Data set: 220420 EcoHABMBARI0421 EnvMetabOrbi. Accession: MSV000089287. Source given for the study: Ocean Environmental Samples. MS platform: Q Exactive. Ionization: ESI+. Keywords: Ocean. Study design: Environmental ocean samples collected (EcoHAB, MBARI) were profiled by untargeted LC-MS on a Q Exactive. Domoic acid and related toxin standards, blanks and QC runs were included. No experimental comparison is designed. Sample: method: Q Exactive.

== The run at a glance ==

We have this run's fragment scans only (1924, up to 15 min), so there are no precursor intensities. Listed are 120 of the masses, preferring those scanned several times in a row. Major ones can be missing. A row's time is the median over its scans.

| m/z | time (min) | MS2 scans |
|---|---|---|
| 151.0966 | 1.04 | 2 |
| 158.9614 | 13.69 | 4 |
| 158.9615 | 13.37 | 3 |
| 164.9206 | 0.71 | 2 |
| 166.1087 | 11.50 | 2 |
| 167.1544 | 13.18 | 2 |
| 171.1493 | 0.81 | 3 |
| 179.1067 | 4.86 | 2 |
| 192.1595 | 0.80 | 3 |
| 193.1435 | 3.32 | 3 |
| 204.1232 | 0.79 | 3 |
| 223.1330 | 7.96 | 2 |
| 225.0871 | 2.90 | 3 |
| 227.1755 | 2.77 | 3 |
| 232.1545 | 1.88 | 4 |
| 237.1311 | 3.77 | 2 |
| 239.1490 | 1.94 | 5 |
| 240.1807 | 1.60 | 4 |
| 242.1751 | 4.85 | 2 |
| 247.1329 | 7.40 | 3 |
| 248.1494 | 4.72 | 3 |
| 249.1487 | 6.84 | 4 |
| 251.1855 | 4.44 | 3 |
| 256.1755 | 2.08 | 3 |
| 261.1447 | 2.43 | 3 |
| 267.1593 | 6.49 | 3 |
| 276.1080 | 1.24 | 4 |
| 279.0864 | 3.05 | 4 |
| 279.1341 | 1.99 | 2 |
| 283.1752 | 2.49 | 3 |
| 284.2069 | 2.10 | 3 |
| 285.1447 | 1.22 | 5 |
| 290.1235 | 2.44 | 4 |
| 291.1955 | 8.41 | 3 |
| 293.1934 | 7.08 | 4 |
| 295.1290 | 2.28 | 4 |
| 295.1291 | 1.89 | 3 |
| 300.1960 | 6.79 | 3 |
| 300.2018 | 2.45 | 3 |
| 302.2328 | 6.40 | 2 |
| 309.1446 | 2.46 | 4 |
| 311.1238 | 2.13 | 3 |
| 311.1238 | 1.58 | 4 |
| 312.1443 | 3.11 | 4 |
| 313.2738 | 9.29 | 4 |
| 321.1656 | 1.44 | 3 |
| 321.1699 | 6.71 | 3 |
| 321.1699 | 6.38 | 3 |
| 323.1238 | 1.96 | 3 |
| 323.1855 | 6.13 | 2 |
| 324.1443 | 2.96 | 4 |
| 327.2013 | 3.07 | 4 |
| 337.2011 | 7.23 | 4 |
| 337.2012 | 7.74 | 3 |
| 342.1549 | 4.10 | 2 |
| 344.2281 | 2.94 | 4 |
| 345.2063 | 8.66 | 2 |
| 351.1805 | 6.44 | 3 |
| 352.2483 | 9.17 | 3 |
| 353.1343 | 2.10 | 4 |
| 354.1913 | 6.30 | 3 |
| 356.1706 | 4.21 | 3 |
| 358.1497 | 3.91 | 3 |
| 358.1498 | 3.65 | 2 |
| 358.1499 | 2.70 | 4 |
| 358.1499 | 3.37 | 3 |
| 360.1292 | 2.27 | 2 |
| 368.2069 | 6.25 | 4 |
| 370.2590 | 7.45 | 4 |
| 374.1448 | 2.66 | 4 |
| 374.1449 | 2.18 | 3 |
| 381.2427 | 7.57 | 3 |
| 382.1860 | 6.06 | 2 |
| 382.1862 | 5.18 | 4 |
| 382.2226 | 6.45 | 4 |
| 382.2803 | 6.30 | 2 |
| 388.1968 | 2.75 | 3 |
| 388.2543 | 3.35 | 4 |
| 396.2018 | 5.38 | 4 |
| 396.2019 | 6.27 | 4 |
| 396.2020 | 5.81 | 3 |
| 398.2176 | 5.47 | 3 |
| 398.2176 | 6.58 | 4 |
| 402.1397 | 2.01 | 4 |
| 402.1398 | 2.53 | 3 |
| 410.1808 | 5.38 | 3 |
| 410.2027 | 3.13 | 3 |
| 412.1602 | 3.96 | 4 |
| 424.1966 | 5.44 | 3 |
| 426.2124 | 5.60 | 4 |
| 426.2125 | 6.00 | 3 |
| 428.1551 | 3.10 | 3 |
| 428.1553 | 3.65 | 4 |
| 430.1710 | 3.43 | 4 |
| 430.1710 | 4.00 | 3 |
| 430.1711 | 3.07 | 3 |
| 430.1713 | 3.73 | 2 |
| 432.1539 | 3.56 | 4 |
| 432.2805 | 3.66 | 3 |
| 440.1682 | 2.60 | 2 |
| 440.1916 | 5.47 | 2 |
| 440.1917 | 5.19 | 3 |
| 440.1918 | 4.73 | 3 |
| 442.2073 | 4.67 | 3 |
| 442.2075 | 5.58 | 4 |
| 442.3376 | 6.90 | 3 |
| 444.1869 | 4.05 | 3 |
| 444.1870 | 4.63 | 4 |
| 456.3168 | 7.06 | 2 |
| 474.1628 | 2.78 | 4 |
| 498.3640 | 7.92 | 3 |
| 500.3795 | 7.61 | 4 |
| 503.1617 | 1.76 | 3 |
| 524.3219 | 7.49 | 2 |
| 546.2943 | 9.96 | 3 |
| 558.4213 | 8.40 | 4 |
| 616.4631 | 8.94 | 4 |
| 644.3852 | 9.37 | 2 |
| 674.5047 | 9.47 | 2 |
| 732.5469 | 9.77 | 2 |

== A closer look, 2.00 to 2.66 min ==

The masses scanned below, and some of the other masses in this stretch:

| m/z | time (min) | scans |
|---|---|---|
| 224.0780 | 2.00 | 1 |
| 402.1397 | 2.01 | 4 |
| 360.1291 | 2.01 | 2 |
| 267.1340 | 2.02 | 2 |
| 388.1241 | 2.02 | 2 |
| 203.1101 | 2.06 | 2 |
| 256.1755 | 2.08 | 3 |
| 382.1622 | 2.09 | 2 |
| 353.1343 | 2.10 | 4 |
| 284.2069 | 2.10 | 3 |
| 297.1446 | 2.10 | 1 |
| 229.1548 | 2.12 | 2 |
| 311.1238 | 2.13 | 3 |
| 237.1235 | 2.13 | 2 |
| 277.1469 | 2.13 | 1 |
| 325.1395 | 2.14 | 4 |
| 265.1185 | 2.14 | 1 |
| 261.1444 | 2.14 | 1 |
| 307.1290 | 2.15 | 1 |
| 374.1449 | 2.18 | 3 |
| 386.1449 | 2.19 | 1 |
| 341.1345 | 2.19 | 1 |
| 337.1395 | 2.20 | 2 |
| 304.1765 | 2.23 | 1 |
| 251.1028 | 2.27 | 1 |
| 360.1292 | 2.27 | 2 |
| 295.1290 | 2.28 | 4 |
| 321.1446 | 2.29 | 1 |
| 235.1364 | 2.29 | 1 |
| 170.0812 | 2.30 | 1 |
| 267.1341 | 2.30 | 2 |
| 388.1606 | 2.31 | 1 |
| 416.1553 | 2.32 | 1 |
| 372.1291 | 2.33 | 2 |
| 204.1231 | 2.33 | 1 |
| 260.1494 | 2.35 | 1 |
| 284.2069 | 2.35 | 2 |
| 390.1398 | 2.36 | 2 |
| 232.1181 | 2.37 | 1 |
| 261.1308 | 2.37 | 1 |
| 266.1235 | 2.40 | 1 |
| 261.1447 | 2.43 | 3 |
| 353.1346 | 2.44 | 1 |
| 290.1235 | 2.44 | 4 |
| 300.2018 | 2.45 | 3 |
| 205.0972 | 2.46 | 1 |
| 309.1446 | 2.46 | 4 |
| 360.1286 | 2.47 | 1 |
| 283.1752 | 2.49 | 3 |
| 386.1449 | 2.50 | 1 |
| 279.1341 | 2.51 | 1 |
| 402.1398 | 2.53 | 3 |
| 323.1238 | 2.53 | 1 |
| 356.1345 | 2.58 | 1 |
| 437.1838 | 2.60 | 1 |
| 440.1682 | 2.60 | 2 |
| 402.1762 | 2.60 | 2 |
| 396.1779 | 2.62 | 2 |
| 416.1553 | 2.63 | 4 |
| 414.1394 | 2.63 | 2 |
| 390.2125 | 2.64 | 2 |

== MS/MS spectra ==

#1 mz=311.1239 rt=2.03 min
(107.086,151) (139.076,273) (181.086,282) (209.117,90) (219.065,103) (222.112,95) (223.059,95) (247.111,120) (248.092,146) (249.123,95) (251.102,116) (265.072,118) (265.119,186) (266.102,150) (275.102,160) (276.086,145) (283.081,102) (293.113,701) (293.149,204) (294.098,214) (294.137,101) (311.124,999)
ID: C14H19N2O6+; most likely C14H18N2O6 as [M+H]+. No structure assigned. (p = 0.80).
Chance of each structure for C14H18N2O6 [M+H]+:
0.27 NC(=O)CCC(NC(Cc1ccc(O)cc1)C(=O)O)C(=O)O
0.19 O=C(O)CCCCN=CC=C1C=C(C(=O)O)NC(C(=O)O)C1
0.04 CC12C(=O)N(C(CC(N)=O)C(=O)O)C(=O)C1(C)C1CCC2O1
0.50 not listed
Assigned peaks:
107.086 C8H11+
139.076 C8H11O2+
181.086 C10H13O3+
209.117 C12H17O3+
219.065 C12H11O4+ loss of C2H8N2O2
222.112 C12H16NO3+ loss of C2H3NO3
248.092 C13H14NO4+ loss of CH5NO2
249.123 C13H17N2O3+ loss of CH2O3
251.102 C12H15N2O4+ loss of C2H4O2
265.072 C13H13O6+ loss of CH6N2
265.119 C13H17N2O4+ loss of CH2O2
266.102 C13H16NO5+ loss of CH3NO
275.102 C14H15N2O4+ loss of 2 H2O
293.113 C14H17N2O5+ loss of H2O
294.098 C14H16NO6+ loss of NH3
311.124 C14H19N2O6+ precursor

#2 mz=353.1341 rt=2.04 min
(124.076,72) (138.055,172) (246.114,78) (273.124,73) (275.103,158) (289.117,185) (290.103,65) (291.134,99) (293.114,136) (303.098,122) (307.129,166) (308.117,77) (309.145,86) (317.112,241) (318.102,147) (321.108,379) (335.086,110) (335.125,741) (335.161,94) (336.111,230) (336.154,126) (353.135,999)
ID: Ion formula C16H21N2O7+; adduct and structure open. A better scan would help confirm this.

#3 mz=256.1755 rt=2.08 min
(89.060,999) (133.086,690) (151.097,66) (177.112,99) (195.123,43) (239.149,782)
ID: C10H22O6, seen as [M+NH4]+; assigned to pentaethylene glycol, OCCOCCOCCOCCOCCO. (p = 0.91).
Chance of each structure for C10H22O6 [M+NH4]+:
0.91 pentaethylene glycol, OCCOCCOCCOCCOCCO
0.09 not listed
Assigned peaks:
89.060 C4H9O2+
133.086 C6H13O3+
151.097 C6H15O4+
177.112 C8H17O4+
195.123 C8H19O5+ loss of C2H7NO
239.149 C10H23O6+ loss of NH3

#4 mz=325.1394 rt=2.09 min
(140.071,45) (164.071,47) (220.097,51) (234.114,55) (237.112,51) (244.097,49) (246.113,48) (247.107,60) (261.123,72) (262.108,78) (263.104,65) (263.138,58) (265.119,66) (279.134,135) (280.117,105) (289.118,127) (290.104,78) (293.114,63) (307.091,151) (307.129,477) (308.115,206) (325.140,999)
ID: Ion formula C15H21N2O6+; adduct and structure open. (p = 0.99).
Assigned peaks:
140.071 C7H10NO2+
164.071 C9H10NO2+
220.097 C12H14NO3+
237.112 C13H17O4+ loss of C2H4N2O2
244.097 C14H14NO3+
246.113 C14H16NO3+ loss of CH5NO3
247.107 C13H15N2O3+ loss of C2H6O3
261.123 C14H17N2O3+ loss of CH2O2 + H2O
262.108 C14H16NO4+ loss of CH5NO2
263.138 C14H19N2O3+ loss of CH2O3
265.119 C13H17N2O4+ loss of C2H4O2
279.134 C14H19N2O4+ loss of CH2O2
280.117 C14H18NO5+ loss of CH3NO
289.118 C15H17N2O4+ loss of 2 H2O
293.114 C14H17N2O5+ loss of CH4O
307.129 C15H19N2O5+ loss of H2O
325.140 C15H21N2O6+ precursor

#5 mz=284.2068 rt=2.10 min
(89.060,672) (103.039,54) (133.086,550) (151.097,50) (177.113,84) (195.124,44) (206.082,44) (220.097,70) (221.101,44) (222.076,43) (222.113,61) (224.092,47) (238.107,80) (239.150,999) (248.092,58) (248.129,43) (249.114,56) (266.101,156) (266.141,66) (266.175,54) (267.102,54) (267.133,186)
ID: C12H30NO6+; most likely C12H26O6 as [M+NH4]+. No structure assigned. (p = 0.91). Likely class: Organooxygen compounds.
Chance of each structure for C12H26O6 [M+NH4]+:
0.41 3,6,9,12,15-Pentaoxaheptadecan-1-ol, CCOCCOCCOCCOCCOCCO
0.59 not listed
Assigned peaks:
89.060 C4H9O2+
103.039 C4H7O3+
133.086 C6H13O3+
151.097 C6H15O4+
195.124 C8H19O5+ loss of C4H11NO
239.150 C10H23O6+ loss of C2H7N

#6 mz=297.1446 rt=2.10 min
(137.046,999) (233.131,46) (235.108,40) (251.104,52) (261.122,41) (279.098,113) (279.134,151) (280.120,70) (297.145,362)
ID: Ion formula C14H21N2O5+; adduct and structure open. This ion alone may not settle the call.

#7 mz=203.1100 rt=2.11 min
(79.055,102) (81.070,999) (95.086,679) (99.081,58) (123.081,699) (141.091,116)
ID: Ion formula C10H19O2S+; adduct and structure open. (p = 0.98).
Assigned peaks:
79.055 C6H7+
81.070 C6H9+
95.086 C7H11+
99.081 C6H11O+
123.081 C8H11O+
141.091 C8H13O2+ loss of C2H6S

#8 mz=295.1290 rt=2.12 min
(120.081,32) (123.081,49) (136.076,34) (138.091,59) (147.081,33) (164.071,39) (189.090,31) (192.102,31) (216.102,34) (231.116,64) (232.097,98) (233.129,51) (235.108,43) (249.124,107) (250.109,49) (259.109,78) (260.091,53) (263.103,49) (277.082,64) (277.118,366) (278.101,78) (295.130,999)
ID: Ion formula C14H19N2O5+; adduct and structure open. (p = 1.00).
Assigned peaks:
120.081 C8H10N+
123.081 C8H11O+
136.076 C8H10NO+
138.091 C8H12NO+
147.081 C10H11O+
164.071 C9H10NO2+
192.102 C11H14NO2+
216.102 C13H14NO2+ loss of CH5NO3
232.097 C13H14NO3+ loss of CH5NO2
233.129 C13H17N2O2+ loss of CH2O3
235.108 C12H15N2O3+ loss of C2H4O2
249.124 C13H17N2O3+ loss of CH2O2
259.109 C14H15N2O3+ loss of 2 H2O
260.091 C14H14NO4+ loss of H2O + NH3
263.103 C13H15N2O4+ loss of CH4O
277.118 C14H17N2O4+ loss of H2O
295.130 C14H19N2O5+ precursor

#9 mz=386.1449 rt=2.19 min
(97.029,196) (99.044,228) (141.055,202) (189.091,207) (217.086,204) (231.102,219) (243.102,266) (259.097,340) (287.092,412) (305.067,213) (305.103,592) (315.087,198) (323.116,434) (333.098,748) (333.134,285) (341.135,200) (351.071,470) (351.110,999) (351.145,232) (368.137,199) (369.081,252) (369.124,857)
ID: C17H24NO9+; most likely C17H20O9 as [M+NH4]+. No structure assigned. (p = 0.95).
Assigned peaks:
97.029 C5H5O2+
99.044 C5H7O2+
141.055 C7H9O3+
189.091 C12H13O2+
217.086 C13H13O3+
231.102 C14H15O3+
243.102 C15H15O3+
259.097 C15H15O4+
287.092 C16H15O5+
305.067 C15H13O7+
305.103 C16H17O6+
315.087 C17H15O6+
333.098 C17H17O7+ loss of 2 H2O + NH3

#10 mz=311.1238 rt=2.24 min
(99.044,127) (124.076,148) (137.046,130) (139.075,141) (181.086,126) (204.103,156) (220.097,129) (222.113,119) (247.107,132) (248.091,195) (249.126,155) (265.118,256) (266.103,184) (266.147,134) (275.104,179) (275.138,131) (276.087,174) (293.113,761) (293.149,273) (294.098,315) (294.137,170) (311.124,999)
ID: C14H19N2O6+; most likely C14H18N2O6 as [M+H]+. No structure assigned. (p = 0.84).
Assigned peaks:
99.044 C5H7O2+
124.076 C7H10NO+
139.075 C8H11O2+
181.086 C10H13O3+
204.103 C12H14NO2+
220.097 C12H14NO3+ loss of C2H5NO3
222.113 C12H16NO3+ loss of C2H3NO3
265.118 C13H17N2O4+ loss of CH2O2
266.103 C13H16NO5+ loss of CH3NO
276.087 C14H14NO5+ loss of H2O + NH3
293.113 C14H17N2O5+ loss of H2O
294.098 C14H16NO6+ loss of NH3
311.124 C14H19N2O6+ precursor

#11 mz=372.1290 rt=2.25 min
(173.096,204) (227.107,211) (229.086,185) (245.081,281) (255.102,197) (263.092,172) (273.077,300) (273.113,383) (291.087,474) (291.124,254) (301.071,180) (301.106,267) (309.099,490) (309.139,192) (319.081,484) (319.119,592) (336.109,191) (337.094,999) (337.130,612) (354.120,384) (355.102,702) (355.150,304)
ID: Ion formula C16H22NO9+; adduct and structure open. (p = 1.00).
Assigned peaks:
173.096 C12H13O+
227.107 C15H15O2+
229.086 C14H13O3+
245.081 C14H13O4+
263.092 C14H15O5+
273.077 C15H13O5+
291.087 C15H15O6+
301.071 C16H13O6+
319.081 C16H15O7+ loss of 2 H2O + NH3
354.120 C16H20NO8+ loss of H2O
355.102 C16H19O9+ loss of NH3

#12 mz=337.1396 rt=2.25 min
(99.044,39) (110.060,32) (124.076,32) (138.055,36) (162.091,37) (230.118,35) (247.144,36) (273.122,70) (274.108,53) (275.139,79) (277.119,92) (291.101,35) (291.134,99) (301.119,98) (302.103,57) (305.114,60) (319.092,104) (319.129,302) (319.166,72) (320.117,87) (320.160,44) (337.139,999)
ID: C16H21N2O6+; most likely C16H20N2O6 as [M+H]+. No structure assigned. (p = 0.75).
Assigned peaks:
99.044 C5H7O2+
110.060 C6H8NO+
124.076 C7H10NO+
138.055 C7H8NO2+
162.091 C10H12NO+
230.118 C14H16NO2+
247.144 C14H19N2O2+ loss of C2H2O4
274.108 C15H16NO4+ loss of CH5NO2
275.139 C15H19N2O3+ loss of CH2O3
277.119 C14H17N2O4+ loss of C2H4O2
291.134 C15H19N2O4+ loss of CH2O2
301.119 C16H17N2O4+ loss of 2 H2O
302.103 C16H16NO5+ loss of H2O + NH3
305.114 C15H17N2O5+ loss of CH4O
319.129 C16H19N2O5+ loss of H2O
337.139 C16H21N2O6+ precursor

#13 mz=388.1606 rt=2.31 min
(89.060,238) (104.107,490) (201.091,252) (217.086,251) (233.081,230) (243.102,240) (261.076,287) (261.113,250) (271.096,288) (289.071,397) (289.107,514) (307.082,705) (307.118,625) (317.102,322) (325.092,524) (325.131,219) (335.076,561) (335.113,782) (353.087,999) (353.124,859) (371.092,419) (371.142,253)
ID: Ion formula C17H26NO9+; adduct and structure open. (p = 1.00).
Assigned peaks:
89.060 C4H9O2+
201.091 C13H13O2+
243.102 C15H15O3+
261.076 C14H13O5+
261.113 C15H17O4+
271.096 C16H15O4+
289.071 C15H13O6+
289.107 C16H17O5+
307.082 C15H15O7+
307.118 C16H19O6+
317.102 C17H17O6+
325.092 C15H17O8+
335.113 C17H19O7+ loss of 2 H2O + NH3
353.124 C17H21O8+ loss of H2O + NH3

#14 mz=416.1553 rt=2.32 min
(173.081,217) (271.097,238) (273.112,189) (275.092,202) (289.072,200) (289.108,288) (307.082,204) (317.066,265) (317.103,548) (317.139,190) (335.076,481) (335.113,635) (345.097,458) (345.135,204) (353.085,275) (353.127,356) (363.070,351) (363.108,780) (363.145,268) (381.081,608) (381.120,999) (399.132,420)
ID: C18H26NO10+; most likely C18H22O10 as [M+NH4]+. No structure assigned. (p = 0.97).
Assigned peaks:
173.081 C8H13O4+
271.097 C16H15O4+
273.112 C16H17O4+
275.092 C15H15O5+
289.072 C15H13O6+
289.108 C16H17O5+
307.082 C15H15O7+
317.066 C16H13O7+
317.103 C17H17O6+
335.076 C16H15O8+
335.113 C17H19O7+
345.097 C18H17O7+
363.108 C18H19O8+ loss of 2 H2O + NH3

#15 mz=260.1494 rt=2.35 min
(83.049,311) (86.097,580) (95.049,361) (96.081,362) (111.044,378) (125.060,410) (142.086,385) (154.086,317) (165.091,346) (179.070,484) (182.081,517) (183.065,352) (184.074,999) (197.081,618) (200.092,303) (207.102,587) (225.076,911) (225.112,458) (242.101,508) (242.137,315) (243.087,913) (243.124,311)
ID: Losses from the precursor: NH3 to 243.124, H2O + NH3 to 225.112. Small ions: 154.086 C8H12NO2+, 142.086 C7H12NO2+, 125.060 C7H9O2+, 111.044 C6H7O2+, 96.081 C6H10N+, 95.049 C6H7O+, 86.097 C5H12N+, 83.049 C5H7O+. No confident formula. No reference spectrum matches.

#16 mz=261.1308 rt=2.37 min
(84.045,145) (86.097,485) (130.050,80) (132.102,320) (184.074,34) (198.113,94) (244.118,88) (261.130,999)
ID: Small ions: 132.102 C6H14NO2+, 86.097 C5H12N+, 84.045 C4H6NO+. No confident formula. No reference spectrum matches.

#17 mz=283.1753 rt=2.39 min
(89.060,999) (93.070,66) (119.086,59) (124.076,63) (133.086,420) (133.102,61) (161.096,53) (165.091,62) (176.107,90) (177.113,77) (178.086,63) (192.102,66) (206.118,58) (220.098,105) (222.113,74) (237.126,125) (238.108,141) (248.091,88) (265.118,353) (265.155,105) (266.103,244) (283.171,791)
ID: Small ions: 133.086 C6H13O3+, 124.076 C7H10NO+, 89.060 C4H9O2+. No confident formula. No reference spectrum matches.

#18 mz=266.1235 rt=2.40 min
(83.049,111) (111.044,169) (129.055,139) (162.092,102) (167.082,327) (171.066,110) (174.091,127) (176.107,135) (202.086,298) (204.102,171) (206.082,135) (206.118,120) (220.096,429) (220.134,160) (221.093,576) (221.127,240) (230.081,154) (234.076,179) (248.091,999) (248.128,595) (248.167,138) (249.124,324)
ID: Tentative composition C10H20NO7+. The call may need more than this one scan.

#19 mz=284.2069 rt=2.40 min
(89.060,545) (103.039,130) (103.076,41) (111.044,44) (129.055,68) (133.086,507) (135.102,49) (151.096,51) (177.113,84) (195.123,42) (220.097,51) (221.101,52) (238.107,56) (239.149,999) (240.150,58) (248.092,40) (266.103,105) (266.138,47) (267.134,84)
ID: C12H30NO6+; most likely C12H26O6 as [M+NH4]+. No structure assigned. (p = 0.89).
Chance of each structure for C12H26O6 [M+NH4]+:
0.48 3,6,9,12,15-Pentaoxaheptadecan-1-ol, CCOCCOCCOCCOCCOCCO
0.52 not listed
Assigned peaks:
89.060 C4H9O2+
103.039 C4H7O3+
103.076 C5H11O2+
111.044 C6H7O2+
129.055 C6H9O3+
133.086 C6H13O3+
135.102 C6H15O3+
151.096 C6H15O4+
195.123 C8H19O5+ loss of C4H11NO
239.149 C10H23O6+ loss of C2H7N

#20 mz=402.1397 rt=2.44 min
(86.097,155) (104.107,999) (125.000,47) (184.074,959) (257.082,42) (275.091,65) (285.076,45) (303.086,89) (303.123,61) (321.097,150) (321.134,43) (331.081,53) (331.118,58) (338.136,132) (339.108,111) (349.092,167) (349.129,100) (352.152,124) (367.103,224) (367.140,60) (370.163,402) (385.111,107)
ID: Losses from the precursor: H2O + NH3 to 367.103. Small ions: 104.107 C5H14NO+, 86.097 C5H12N+. No confident formula. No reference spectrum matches.

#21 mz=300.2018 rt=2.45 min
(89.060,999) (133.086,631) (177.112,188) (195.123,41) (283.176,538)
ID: C12H26O7, seen as [M+NH4]+; assigned to Hexaethylene glycol, OCCOCCOCCOCCOCCOCCO. (p = 0.95).
Chance of each structure for C12H26O7 [M+NH4]+:
0.95 Hexaethylene glycol, OCCOCCOCCOCCOCCOCCO
0.05 not listed
Assigned peaks:
89.060 C4H9O2+
133.086 C6H13O3+
195.123 C8H19O5+
283.176 C12H27O7+ loss of NH3

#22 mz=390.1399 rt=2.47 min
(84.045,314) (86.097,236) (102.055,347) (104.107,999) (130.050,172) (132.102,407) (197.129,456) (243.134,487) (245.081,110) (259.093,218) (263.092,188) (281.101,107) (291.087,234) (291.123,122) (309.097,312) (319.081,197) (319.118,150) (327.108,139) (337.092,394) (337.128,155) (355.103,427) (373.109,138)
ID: Tentative composition C16H24NO10+. (p = 0.79).
Assigned peaks:
245.081 C14H13O4+
263.092 C14H15O5+
291.087 C15H15O6+
309.097 C15H17O7+
319.081 C16H15O7+
327.108 C15H19O8+ loss of CH5NO2
337.092 C16H17O8+ loss of 2 H2O + NH3
355.103 C16H19O9+ loss of H2O + NH3

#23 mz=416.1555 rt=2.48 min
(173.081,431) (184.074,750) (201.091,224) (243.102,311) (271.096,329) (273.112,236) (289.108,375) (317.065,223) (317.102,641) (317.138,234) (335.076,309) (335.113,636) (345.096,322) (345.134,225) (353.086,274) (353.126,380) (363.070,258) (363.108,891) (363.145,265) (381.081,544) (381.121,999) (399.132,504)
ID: Small ions: 173.081 C8H13O4+. No confident formula. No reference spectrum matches.

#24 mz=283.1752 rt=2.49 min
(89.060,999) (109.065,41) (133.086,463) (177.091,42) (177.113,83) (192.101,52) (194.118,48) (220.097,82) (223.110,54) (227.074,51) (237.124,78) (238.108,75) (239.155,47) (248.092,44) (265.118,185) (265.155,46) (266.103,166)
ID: Comes out with scan 21, and the two masses fit one molecule, C12H26O7, as [M+NH4]+ there and [M+H]+ here. The ion is then C12H27O7+.
Chance of each structure for C12H26O7 [M+H]+:
0.11 Hexaethylene glycol, OCCOCCOCCOCCOCCOCCO
0.89 not listed
Assigned peaks:
89.060 C4H9O2+
109.065 C7H9O+
133.086 C6H13O3+
177.113 C8H17O4+

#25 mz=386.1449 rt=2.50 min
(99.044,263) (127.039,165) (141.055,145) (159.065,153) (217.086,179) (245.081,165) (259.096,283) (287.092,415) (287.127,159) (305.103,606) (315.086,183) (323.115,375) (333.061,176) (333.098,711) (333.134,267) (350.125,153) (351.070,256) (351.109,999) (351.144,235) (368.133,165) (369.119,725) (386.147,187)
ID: C17H24NO9+; most likely C17H20O9 as [M+NH4]+. No structure assigned. (p = 0.95).
Assigned peaks:
99.044 C5H7O2+
127.039 C6H7O3+
141.055 C7H9O3+
159.065 C7H11O4+
217.086 C13H13O3+
245.081 C14H13O4+
259.096 C15H15O4+
287.092 C16H15O5+
305.103 C16H17O6+
315.086 C17H15O6+
333.098 C17H17O7+ loss of 2 H2O + NH3
369.119 C17H21O9+ loss of NH3
386.147 C17H24NO9+ precursor

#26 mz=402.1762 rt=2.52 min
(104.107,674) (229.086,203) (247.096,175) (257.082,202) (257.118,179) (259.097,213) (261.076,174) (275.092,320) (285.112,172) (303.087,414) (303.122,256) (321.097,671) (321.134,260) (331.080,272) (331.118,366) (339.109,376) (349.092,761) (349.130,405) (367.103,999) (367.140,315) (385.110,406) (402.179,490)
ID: Tentative composition C18H28NO9+. (p = 0.79).
Assigned peaks:
257.082 C15H13O4+
257.118 C16H17O3+
259.097 C15H15O4+
275.092 C15H15O5+
285.112 C17H17O4+
303.087 C16H15O6+
303.122 C17H19O5+
321.097 C16H17O7+
321.134 C17H21O6+
331.118 C18H19O6+
339.109 C16H19O8+
367.140 C18H23O8+ loss of H2O + NH3
402.179 C18H28NO9+ precursor

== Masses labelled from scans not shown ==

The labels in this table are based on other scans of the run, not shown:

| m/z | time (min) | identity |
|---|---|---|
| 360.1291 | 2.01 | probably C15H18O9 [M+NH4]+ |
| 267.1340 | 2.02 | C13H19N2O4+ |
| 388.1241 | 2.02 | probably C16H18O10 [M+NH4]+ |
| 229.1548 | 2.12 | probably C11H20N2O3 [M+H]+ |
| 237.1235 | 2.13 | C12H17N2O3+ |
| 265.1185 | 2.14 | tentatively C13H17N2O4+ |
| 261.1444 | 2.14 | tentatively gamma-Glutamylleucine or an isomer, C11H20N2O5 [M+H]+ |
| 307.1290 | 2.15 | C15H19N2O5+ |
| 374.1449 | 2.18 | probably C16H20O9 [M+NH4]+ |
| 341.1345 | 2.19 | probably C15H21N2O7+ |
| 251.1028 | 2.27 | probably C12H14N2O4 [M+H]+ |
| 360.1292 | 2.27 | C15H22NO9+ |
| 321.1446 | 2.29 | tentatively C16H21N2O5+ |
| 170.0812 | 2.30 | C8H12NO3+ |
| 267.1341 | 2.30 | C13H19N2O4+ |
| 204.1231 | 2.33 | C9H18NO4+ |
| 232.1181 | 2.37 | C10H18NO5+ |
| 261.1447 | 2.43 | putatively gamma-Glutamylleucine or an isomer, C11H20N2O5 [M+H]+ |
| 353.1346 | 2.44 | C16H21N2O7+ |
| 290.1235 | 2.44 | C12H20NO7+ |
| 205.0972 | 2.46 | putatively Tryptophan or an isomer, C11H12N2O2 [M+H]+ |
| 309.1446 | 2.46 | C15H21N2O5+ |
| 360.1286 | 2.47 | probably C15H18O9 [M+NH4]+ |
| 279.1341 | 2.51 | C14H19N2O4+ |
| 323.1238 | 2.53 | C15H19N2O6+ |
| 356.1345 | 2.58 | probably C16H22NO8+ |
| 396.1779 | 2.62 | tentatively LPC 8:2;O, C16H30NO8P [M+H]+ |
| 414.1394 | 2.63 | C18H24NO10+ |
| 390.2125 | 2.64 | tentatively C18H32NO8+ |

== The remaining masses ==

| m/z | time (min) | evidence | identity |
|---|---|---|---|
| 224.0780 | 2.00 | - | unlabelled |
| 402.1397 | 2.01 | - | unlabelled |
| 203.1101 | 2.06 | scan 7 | C10H19O2S+ |
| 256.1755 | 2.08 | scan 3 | pentaethylene glycol, C10H22O6 [M+NH4]+, usually a lab contaminant |
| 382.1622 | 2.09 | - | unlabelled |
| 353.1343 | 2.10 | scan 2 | probably C16H21N2O7+ |
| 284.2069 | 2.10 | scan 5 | probably C12H26O6 [M+NH4]+ |
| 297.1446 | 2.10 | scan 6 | probably C14H21N2O5+ |
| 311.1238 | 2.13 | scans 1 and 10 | probably C14H18N2O6 [M+H]+ |
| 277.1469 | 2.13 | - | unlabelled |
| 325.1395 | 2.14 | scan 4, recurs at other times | C15H21N2O6+ (perhaps background, or a peak's tail) |
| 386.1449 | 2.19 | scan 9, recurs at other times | probably C17H20O9 [M+NH4]+ (perhaps background, or a peak's tail) |
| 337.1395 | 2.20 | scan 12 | probably C16H20N2O6 [M+H]+ |
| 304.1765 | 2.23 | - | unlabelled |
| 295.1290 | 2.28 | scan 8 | C14H19N2O5+ |
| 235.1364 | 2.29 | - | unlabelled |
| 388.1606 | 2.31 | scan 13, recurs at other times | C17H26NO9+ (perhaps background, or a peak's tail) |
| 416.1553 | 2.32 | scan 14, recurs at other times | probably C18H22O10 [M+NH4]+ (perhaps background, or a peak's tail) |
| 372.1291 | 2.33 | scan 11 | C16H22NO9+ |
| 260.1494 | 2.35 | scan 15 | unlabelled |
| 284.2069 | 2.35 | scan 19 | probably C12H26O6 [M+NH4]+ |
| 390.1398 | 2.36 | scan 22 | tentatively C16H24NO10+ |
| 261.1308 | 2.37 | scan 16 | unlabelled |
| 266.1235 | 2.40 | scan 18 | tentatively C10H20NO7+ |
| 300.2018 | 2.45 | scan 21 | Hexaethylene glycol, C12H26O7 [M+NH4]+, usually a lab contaminant |
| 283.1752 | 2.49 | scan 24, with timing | probably [M+H]+ of the molecule that gives 300.2018 (Hexaethylene glycol), usually a lab contaminant |
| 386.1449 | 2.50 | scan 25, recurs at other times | probably C17H20O9 [M+NH4]+ (perhaps background, or a peak's tail) |
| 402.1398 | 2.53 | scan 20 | unlabelled |
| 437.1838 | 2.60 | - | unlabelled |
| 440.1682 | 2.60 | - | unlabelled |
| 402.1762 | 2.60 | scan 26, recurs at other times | tentatively C18H28NO9+ (perhaps background, or a peak's tail) |
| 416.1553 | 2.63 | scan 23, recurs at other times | unlabelled (perhaps background, or a peak's tail) |

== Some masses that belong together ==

- At 2.45 min, 2 masses probably come from one molecule, Hexaethylene glycol (C12H26O7), usually a lab contaminant: 300.2018 [M+NH4]+ and 283.1752 [M+H]+.